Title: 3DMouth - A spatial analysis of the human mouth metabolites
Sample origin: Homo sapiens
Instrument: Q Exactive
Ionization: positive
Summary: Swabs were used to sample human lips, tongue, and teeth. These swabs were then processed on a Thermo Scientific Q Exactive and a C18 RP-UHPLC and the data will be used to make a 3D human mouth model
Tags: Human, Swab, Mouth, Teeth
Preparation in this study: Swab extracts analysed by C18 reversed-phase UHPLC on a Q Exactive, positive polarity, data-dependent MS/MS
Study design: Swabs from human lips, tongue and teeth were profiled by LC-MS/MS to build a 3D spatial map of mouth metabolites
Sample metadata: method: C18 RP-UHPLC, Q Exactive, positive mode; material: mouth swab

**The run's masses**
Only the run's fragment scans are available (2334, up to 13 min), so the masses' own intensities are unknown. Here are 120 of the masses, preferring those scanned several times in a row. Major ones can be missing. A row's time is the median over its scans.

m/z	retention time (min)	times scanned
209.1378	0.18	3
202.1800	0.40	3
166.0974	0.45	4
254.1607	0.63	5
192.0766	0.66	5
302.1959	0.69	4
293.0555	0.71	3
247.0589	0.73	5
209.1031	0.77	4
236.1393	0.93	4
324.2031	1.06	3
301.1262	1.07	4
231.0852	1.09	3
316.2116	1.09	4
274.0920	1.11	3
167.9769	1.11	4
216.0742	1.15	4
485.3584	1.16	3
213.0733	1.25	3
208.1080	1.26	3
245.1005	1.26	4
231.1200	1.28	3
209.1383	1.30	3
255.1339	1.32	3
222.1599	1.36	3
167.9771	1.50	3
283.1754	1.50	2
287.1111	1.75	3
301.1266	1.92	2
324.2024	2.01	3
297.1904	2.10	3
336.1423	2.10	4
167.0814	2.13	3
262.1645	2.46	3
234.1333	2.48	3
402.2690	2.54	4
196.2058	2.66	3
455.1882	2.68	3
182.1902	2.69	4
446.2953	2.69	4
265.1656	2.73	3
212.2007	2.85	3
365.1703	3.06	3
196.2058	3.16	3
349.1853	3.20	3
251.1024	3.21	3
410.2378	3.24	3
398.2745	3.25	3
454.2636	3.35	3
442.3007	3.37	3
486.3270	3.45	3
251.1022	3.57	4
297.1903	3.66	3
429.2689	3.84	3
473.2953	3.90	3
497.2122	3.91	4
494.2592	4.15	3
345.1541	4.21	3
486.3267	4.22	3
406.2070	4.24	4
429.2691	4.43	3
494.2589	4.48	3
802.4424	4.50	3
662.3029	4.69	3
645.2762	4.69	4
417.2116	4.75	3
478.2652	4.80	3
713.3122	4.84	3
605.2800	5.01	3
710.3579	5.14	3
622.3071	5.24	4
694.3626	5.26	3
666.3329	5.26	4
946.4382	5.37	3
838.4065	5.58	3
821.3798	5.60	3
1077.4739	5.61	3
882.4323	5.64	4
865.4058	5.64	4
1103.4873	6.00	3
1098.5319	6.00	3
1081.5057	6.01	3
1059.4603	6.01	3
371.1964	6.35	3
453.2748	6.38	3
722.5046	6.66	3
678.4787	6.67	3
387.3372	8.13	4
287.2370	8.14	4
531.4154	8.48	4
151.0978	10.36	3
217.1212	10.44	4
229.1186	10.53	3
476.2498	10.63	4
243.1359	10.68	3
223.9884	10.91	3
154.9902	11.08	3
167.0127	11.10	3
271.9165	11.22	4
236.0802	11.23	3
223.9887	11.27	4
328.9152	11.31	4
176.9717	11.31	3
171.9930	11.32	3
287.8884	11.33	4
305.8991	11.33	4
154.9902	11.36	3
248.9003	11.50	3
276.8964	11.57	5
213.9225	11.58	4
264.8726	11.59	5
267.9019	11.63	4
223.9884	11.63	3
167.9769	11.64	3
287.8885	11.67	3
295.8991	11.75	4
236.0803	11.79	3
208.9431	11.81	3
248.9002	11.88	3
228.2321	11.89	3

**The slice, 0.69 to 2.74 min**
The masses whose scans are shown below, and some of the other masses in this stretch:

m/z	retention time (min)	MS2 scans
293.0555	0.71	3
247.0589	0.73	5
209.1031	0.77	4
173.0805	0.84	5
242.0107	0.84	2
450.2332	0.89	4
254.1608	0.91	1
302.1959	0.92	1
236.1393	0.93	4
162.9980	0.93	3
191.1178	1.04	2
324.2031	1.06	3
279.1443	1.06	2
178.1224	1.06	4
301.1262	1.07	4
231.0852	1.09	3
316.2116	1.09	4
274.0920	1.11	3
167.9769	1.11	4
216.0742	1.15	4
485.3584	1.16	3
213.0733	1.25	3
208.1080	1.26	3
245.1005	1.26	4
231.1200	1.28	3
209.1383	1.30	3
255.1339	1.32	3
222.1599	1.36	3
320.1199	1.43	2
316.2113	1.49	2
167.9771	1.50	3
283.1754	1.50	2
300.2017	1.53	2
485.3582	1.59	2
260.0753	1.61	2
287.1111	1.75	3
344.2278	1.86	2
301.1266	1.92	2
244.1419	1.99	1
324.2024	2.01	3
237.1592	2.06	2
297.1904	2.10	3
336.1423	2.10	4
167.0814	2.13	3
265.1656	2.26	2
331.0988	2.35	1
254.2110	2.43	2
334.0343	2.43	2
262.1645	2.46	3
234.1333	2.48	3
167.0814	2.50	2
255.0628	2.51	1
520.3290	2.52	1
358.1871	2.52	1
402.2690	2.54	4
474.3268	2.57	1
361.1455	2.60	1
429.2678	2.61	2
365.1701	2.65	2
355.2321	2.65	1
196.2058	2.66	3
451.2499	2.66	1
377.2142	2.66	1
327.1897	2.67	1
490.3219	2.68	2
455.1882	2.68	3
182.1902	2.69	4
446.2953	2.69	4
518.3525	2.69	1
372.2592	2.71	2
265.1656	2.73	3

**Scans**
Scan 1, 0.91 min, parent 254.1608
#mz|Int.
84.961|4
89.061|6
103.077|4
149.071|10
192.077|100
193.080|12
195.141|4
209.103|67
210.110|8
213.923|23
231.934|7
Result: Neutral losses: C2H7N to 209.103. Fragments with one fitting formula: 89.061 C4H9O2+. No confident formula. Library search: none.

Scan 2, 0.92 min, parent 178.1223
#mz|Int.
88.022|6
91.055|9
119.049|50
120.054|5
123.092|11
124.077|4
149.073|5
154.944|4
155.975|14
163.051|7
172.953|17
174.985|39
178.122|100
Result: Ion formula C11H16NO+; adduct and structure open.

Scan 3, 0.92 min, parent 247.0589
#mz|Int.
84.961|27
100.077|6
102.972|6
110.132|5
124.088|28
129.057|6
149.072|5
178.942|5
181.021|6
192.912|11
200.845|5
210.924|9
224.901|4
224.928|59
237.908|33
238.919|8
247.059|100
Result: Ion formula C9H12KN4O2+; adduct and structure open. This ion alone may not settle the call. Some main peaks are unassigned, so the spectrum may be mixed.

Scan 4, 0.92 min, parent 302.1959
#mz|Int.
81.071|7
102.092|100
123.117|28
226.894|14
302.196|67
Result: [M+H]+ of C15H27NO5; best candidate, uncertain: CC1(C)CC(OC(=O)CCC(=O)O)CC(C)(C)N1CCO. Confidence 0.64.
Assigned peaks:
- m/z 81.071 C6H9+
- m/z 102.092 C5H12NO+
- m/z 123.117 C9H15+
- m/z 302.196 precursor
Candidates for C15H27NO5 [M+H]+, with the chance of each:
- 0.64 CC1(C)CC(OC(=O)CCC(=O)O)CC(C)(C)N1CCO
- 0.05 CC1(C)CC(O)CC(C)(C)N1CCOC(=O)CCC(=O)O
- 0.04 CCON1C(C)(C)CC(OC(=O)CCC(=O)O)CC1(C)C
- 0.03 CC(O)N1C(C)(C)CC(OC(=O)CCC(=O)O)CC1(C)C
- 0.24 something else

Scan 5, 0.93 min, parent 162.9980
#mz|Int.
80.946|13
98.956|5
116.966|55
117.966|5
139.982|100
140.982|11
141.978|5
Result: Reads as inorganic or metal-containing ion. Confidence 0.80.

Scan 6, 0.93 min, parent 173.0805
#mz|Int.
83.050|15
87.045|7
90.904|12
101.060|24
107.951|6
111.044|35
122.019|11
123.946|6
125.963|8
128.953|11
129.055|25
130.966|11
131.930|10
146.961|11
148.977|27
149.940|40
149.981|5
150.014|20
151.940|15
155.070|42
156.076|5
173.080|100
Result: Ion formula C8H13O4+; adduct and structure open.

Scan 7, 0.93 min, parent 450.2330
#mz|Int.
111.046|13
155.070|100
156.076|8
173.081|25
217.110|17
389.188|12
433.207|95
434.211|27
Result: [M+NH4]+ of C20H32O10, probably 1,4,7,14,17,20-hexaoxacyclohexacosane-8,13,21,26-tetrone, O=C1CCCCC(=O)OCCOCCOC(=O)CCCCC(=O)OCCOCCO1. Confidence 0.73. Class: Carboxylic acids and derivatives.
Assigned peaks:
- m/z 111.046 C6H7O2+
- m/z 173.081 C8H13O4+
- m/z 433.207 C20H33O10+
Candidates for C20H32O10 [M+NH4]+, with the chance of each:
- 0.73 1,4,7,14,17,20-hexaoxacyclohexacosane-8,13,21,26-tetrone, O=C1CCCCC(=O)OCCOCCOC(=O)CCCCC(=O)OCCOCCO1
- 0.27 something else

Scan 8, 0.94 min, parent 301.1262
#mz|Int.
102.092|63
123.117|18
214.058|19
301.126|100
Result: Ion C13H18N4NaO3+, likely [M+Na]+ of C13H18N4O3; structure open. This ion alone may not settle the call. Confidence 0.80.
Assigned peaks:
- m/z 102.092 C5H12NO+
- m/z 123.117 C9H15+
- m/z 214.058 C9H9N3NaO2+
- m/z 301.126 precursor

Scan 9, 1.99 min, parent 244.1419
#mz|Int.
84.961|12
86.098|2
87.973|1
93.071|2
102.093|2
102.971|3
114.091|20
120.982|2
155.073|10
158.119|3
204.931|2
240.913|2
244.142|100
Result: Ion C12H19N3NaO+, likely [M+Na]+ of C12H19N3O; structure open. This ion alone may not settle the call. Confidence 0.90.
Assigned peaks:
- m/z 86.098 C5H12N+
- m/z 93.071 C7H9+
- m/z 102.093 C5H12NO+
- m/z 114.091 C6H12NO+
- m/z 244.142 precursor

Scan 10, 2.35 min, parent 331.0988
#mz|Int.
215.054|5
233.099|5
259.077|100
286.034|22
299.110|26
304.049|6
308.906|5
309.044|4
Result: No confident formula. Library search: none.

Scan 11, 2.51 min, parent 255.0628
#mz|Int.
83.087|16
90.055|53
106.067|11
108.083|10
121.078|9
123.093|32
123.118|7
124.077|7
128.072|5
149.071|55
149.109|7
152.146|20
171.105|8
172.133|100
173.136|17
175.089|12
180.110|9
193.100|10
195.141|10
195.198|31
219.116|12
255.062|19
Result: Best ion formula, uncertain: C10H16KO5+. This ion alone may not settle the call. Some main peaks are unassigned, so the spectrum may be mixed.

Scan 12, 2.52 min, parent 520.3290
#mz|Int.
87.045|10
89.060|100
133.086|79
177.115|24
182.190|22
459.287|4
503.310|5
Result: Ion formula C22H50NO12+; adduct and structure open. Confidence 0.98. Class: Organooxygen compounds.
Assigned peaks:
- m/z 87.045 C4H7O2+
- m/z 89.060 C4H9O2+
- m/z 182.190 C12H24N+
- m/z 459.287 C20H43O11+
- m/z 503.310 C22H47O12+

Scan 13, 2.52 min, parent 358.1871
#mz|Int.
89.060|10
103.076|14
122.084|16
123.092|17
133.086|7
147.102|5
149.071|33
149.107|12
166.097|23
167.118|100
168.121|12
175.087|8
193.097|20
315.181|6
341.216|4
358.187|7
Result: Ion C18H24N5O3+, likely [M+H]+ of C18H23N5O3; structure open. Confidence 0.86.
Assigned peaks:
- m/z 103.076 C5H11O2+
- m/z 123.092 C7H11N2+
- m/z 147.102 C7H15O3+
- m/z 149.071 C8H9N2O+
- m/z 149.107 C9H13N2+
- m/z 166.097 C8H12N3O+
- m/z 167.118 C9H15N2O+
- m/z 175.087 C10H11N2O+
- m/z 193.097 C10H13N2O2+
- m/z 315.181 C17H23N4O2+
- m/z 358.187 precursor

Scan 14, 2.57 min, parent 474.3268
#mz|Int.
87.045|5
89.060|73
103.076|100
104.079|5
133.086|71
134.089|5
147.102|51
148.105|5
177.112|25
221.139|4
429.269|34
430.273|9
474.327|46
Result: Ion C21H48NO10+, likely [M+NH4]+ of C21H44O10; structure open. Confidence 0.91. Class: Organooxygen compounds. This scan alone may not settle the call.
Assigned peaks:
- m/z 87.045 C4H7O2+
- m/z 89.060 C4H9O2+
- m/z 103.076 C5H11O2+
- m/z 147.102 C7H15O3+
- m/z 177.112 C8H17O4+
- m/z 221.139 C10H21O5+
- m/z 429.269 C19H41O10+
- m/z 474.327 precursor

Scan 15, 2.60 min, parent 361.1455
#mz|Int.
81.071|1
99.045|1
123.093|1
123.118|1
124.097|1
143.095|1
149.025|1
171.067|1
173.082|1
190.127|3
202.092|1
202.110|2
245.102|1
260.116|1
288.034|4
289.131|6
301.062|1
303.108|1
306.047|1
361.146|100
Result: Best ion formula, uncertain: C14H26NaO9+. This scan alone may not settle the call.

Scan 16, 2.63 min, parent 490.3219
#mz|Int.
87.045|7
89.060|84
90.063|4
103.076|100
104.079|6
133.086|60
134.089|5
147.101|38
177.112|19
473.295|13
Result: [M+NH4]+ of C21H44O11, probably COCCOCCOCCOCCOCCOCCOCCOCCOCCOCCO. Confidence 0.75. Class: Organooxygen compounds.
Assigned peaks:
- m/z 87.045 C4H7O2+
- m/z 89.060 C4H9O2+
- m/z 103.076 C5H11O2+
- m/z 147.101 C7H15O3+
- m/z 177.112 C8H17O4+
- m/z 473.295 C21H45O11+
Candidates for C21H44O11 [M+NH4]+, with the chance of each:
- 0.75 COCCOCCOCCOCCOCCOCCOCCOCCOCCOCCO
- 0.25 something else

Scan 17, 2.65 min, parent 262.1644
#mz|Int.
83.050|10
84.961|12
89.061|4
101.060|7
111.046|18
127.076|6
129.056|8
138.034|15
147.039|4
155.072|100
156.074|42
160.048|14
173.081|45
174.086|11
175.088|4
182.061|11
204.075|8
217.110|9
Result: Best ion formula, uncertain: C12H24NO5+. This scan alone may not settle the call. Some main peaks are unassigned, so the spectrum may be mixed.

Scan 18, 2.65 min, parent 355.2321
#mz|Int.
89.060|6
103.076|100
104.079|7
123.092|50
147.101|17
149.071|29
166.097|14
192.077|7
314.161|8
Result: [M+H]+ of C16H34O8; best candidate, uncertain: COCCOCCOCCOCCOCCOCCOCCOC. Confidence 0.67.
Assigned peaks:
- m/z 89.060 C4H9O2+
- m/z 103.076 C5H11O2+
- m/z 147.101 C7H15O3+
Candidates for C16H34O8 [M+H]+, with the chance of each:
- 0.67 COCCOCCOCCOCCOCCOCCOCCOC
- 0.33 something else

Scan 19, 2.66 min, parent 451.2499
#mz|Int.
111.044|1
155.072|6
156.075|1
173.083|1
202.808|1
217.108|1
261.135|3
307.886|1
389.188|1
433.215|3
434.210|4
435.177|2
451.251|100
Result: [M+Na]+ of C19H40O10, probably nonaethylene glycol monomethyl ether, COCCOCCOCCOCCOCCOCCOCCOCCOCCO. Confidence 0.70. Class: Organooxygen compounds. This ion alone may not settle the call.
Assigned peaks:
- m/z 111.044 C6H7O2+
- m/z 173.083 C8H13O4+
- m/z 217.108 C10H17O5+
- m/z 261.135 C10H22NaO6+
- m/z 451.251 precursor

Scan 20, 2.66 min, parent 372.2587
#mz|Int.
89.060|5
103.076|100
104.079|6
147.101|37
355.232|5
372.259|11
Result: Comes out with scan 18, and the two masses fit one molecule, C16H34O8, as [M+H]+ there and [M+NH4]+ here. [M+NH4]+ of C16H34O8, probably COCCOCCOCCOCCOCCOCCOCCOC. Confidence 0.80. Class: Organooxygen compounds.
Assigned peaks:
- m/z 89.060 C4H9O2+
- m/z 103.076 C5H11O2+
- m/z 147.101 C7H15O3+
- m/z 355.232 C16H35O8+
- m/z 372.259 precursor
Candidates for C16H34O8 [M+NH4]+, with the chance of each:
- 0.80 COCCOCCOCCOCCOCCOCCOCCOC
- 0.20 something else

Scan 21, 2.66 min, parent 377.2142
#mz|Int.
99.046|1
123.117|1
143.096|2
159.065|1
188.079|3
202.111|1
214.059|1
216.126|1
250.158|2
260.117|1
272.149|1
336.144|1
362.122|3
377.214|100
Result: Elutes with scan 20, and the two masses fit one molecule, C16H34O8, as [M+NH4]+ there and [M+Na]+ here. The ion is then C16H34NaO8+.

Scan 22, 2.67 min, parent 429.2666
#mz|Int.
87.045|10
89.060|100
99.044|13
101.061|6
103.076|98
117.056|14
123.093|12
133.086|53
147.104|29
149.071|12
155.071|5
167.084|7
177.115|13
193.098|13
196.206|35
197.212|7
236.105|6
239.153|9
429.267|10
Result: Elutes with scan 19, and together they fit one molecule, C19H40O10, as [M+Na]+ there and [M+H]+ here. [M+H]+ of C19H40O10; a weak lead is nonaethylene glycol monomethyl ether, COCCOCCOCCOCCOCCOCCOCCOCCOCCO or something close to it. Confidence 0.50.
Assigned peaks:
- m/z 87.045 C4H7O2+
- m/z 89.060 C4H9O2+
- m/z 99.044 C5H7O2+
- m/z 101.061 C5H9O2+
- m/z 103.076 C5H11O2+
- m/z 117.056 C5H9O3+
- m/z 147.104 C7H15O3+
- m/z 167.084 C13H11+
- m/z 177.115 C8H17O4+
- m/z 239.153 C10H23O6+
- m/z 429.267 precursor
Candidates for C19H40O10 [M+H]+, with the chance of each:
- 0.34 nonaethylene glycol monomethyl ether, COCCOCCOCCOCCOCCOCCOCCOCCOCCO
- 0.66 something else

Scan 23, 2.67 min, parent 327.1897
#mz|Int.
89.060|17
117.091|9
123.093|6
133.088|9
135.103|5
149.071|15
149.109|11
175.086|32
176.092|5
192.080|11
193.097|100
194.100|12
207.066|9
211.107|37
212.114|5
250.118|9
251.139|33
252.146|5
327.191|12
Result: Fragments with one fitting formula: 123.093 C7H11N2+, 89.060 C4H9O2+. Possible markers: 89.060 (polyethylene glycol unit). Formula candidates: C16H27N2O5+ 0.15. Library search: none.

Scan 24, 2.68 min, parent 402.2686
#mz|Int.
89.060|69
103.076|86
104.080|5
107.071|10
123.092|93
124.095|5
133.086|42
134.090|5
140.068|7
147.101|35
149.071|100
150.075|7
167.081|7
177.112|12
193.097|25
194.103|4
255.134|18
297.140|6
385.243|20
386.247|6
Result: Best ion formula, uncertain: C17H40NO9+. Confidence 0.75.
Assigned peaks:
- m/z 89.060 C4H9O2+
- m/z 103.076 C5H11O2+
- m/z 107.071 C4H11O3+
- m/z 147.101 C7H15O3+
- m/z 177.112 C8H17O4+
- m/z 385.243 C17H37O9+

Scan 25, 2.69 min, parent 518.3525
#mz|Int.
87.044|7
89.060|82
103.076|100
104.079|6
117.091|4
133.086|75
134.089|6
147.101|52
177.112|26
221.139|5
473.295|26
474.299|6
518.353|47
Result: Neutral losses: C2H7N to 473.295. Fragments with one fitting formula: 89.060 C4H9O2+, 87.044 C4H7O2+. Possible markers: 89.060 (polyethylene glycol unit). No confident formula. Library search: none.

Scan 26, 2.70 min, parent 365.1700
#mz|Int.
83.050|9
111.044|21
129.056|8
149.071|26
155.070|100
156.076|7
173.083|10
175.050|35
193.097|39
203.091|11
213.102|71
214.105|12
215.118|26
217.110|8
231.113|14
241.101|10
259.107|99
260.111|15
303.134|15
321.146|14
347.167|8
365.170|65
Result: Ion C18H25N2O6+, likely [M+H]+ of C18H24N2O6; structure open. Confidence 0.88.
Assigned peaks:
- m/z 83.050 C5H7O+
- m/z 111.044 C6H7O2+
- m/z 129.056 C6H9O3+
- m/z 149.071 C8H9N2O+
- m/z 173.083 C8H13O4+
- m/z 175.050 C9H7N2O2+
- m/z 193.097 C10H13N2O2+
- m/z 203.091 C9H15O5+
- m/z 213.102 C13H13N2O+
- m/z 215.118 C13H15N2O+
- m/z 231.113 C13H15N2O2+
- m/z 259.107 C14H15N2O3+
- m/z 303.134 C16H19N2O4+
- m/z 321.146 C16H21N2O5+
- m/z 365.170 precursor

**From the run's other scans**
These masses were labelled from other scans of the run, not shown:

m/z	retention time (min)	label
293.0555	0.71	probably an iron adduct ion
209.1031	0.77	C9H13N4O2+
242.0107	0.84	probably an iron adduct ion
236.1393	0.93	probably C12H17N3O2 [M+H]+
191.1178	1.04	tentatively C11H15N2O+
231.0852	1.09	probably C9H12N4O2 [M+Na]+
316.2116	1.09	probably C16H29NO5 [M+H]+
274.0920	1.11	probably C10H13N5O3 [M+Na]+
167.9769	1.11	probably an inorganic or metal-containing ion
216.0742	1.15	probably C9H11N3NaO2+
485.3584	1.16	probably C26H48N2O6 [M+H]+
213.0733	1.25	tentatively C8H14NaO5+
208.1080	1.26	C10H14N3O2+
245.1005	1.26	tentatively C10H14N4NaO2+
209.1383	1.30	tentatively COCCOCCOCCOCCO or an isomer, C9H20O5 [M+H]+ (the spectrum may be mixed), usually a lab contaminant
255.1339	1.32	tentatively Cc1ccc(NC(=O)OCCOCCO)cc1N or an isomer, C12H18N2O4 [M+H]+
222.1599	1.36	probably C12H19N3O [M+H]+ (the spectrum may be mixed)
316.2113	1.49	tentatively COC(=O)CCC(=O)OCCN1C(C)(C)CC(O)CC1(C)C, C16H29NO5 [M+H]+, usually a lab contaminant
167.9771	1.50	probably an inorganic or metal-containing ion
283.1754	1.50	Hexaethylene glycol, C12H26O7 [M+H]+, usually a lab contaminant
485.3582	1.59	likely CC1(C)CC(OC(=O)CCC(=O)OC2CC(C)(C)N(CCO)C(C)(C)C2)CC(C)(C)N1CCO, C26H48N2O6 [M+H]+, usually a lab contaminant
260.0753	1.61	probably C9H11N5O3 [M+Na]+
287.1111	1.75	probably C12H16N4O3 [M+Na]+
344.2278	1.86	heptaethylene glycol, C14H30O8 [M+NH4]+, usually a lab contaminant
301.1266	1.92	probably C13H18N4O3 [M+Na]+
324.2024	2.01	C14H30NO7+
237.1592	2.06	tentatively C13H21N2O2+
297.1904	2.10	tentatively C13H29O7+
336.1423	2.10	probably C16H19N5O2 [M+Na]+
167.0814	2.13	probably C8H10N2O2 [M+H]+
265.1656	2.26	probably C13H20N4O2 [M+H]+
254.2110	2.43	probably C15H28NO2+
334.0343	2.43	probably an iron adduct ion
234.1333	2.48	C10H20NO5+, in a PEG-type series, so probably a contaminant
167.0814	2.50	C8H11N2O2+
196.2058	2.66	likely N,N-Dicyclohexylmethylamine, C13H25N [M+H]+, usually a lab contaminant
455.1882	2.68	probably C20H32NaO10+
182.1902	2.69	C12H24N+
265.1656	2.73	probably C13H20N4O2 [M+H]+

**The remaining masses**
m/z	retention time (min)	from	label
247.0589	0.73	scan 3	probably C9H12KN4O2+ (the spectrum may be mixed)
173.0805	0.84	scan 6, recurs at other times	probably C8H13O4+ (perhaps background, or a peak's tail)
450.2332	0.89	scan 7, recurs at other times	likely 1,4,7,14,17,20-hexaoxacyclohexacosane-8,13,21,26-tetrone, C20H32O10 [M+NH4]+, usually a lab contaminant (perhaps background, or a peak's tail)
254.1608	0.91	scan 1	not assigned
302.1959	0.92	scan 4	tentatively CC1(C)CC(OC(=O)CCC(=O)O)CC(C)(C)N1CCO, C15H27NO5 [M+H]+, usually a lab contaminant
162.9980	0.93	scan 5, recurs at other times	probably an inorganic or metal-containing ion (perhaps background, or a peak's tail)
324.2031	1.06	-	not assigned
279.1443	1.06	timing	probably [M+H]+ of the molecule that gives 301.1262 (C13H18N4O3)
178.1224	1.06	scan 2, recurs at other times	probably C11H16NO+ (perhaps background, or a peak's tail)
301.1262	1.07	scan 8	probably C13H18N4O3 [M+Na]+
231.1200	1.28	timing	probably [M+Na]+ of the molecule that gives 209.1383 (tentatively COCCOCCOCCOCCO or an isomer), usually a lab contaminant
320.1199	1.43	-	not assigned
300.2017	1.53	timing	probably [M+NH4]+ of the molecule that gives 283.1754 (Hexaethylene glycol), usually a lab contaminant
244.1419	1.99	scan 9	probably C12H19N3O [M+Na]+
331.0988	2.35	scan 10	not assigned
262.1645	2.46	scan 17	tentatively C12H24NO5+ (the spectrum may be mixed), in a PEG-type series, so probably a contaminant
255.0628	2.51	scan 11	tentatively C10H16KO5+ (the spectrum may be mixed)
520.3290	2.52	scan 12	C22H50NO12+
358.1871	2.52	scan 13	probably C18H23N5O3 [M+H]+
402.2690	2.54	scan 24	tentatively C17H40NO9+, in a PEG-type series, so probably a contaminant
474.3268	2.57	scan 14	probably C21H44O10 [M+NH4]+, in a PEG-type series, so probably a contaminant
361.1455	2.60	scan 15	tentatively C14H26NaO9+
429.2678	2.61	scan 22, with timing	probably [M+H]+ of the molecule that gives 451.2499 (likely nonaethylene glycol monomethyl ether), usually a lab contaminant
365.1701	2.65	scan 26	probably C18H24N2O6 [M+H]+
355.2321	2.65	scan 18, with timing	probably [M+H]+ of the molecule that gives 372.2592 (likely COCCOCCOCCOCCOCCOCCOCCOC), usually a lab contaminant
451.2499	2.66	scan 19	likely nonaethylene glycol monomethyl ether, C19H40O10 [M+Na]+, usually a lab contaminant
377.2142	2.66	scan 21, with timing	probably [M+Na]+ of the molecule that gives 372.2592 (likely COCCOCCOCCOCCOCCOCCOCCOC), usually a lab contaminant
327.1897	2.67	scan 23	not assigned
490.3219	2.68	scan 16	likely COCCOCCOCCOCCOCCOCCOCCOCCOCCOCCO, C21H44O11 [M+NH4]+, usually a lab contaminant
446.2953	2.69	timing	probably [M+NH4]+ of the molecule that gives 451.2499 (likely nonaethylene glycol monomethyl ether), usually a lab contaminant
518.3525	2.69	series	probably a PEG-type polymer or detergent, in a series with steps of C2H4O
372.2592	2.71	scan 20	likely COCCOCCOCCOCCOCCOCCOCCOC, C16H34O8 [M+NH4]+, usually a lab contaminant

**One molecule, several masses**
- At 1.07 min, 2 masses probably come from one molecule, C13H18N4O3: 301.1262 [M+Na]+ and 279.1443 [M+H]+.
- At 1.30 min, 2 masses probably come from one molecule, tentatively COCCOCCOCCOCCO or an isomer (C9H20O5), usually a lab contaminant: 209.1383 [M+H]+ and 231.1200 [M+Na]+.
- At 1.50 min, 2 masses probably come from one molecule, Hexaethylene glycol (C12H26O7), usually a lab contaminant: 283.1754 [M+H]+ and 300.2017 [M+NH4]+.
- At 2.66 min, 3 masses probably come from one molecule, likely nonaethylene glycol monomethyl ether (C19H40O10), usually a lab contaminant: 451.2499 [M+Na]+, 429.2678 [M+H]+ and 446.2953 [M+NH4]+.
- At 2.71 min, 3 masses probably come from one molecule, likely COCCOCCOCCOCCOCCOCCOCCOC (C16H34O8), usually a lab contaminant: 372.2592 [M+NH4]+, 355.2321 [M+H]+ and 377.2142 [M+Na]+.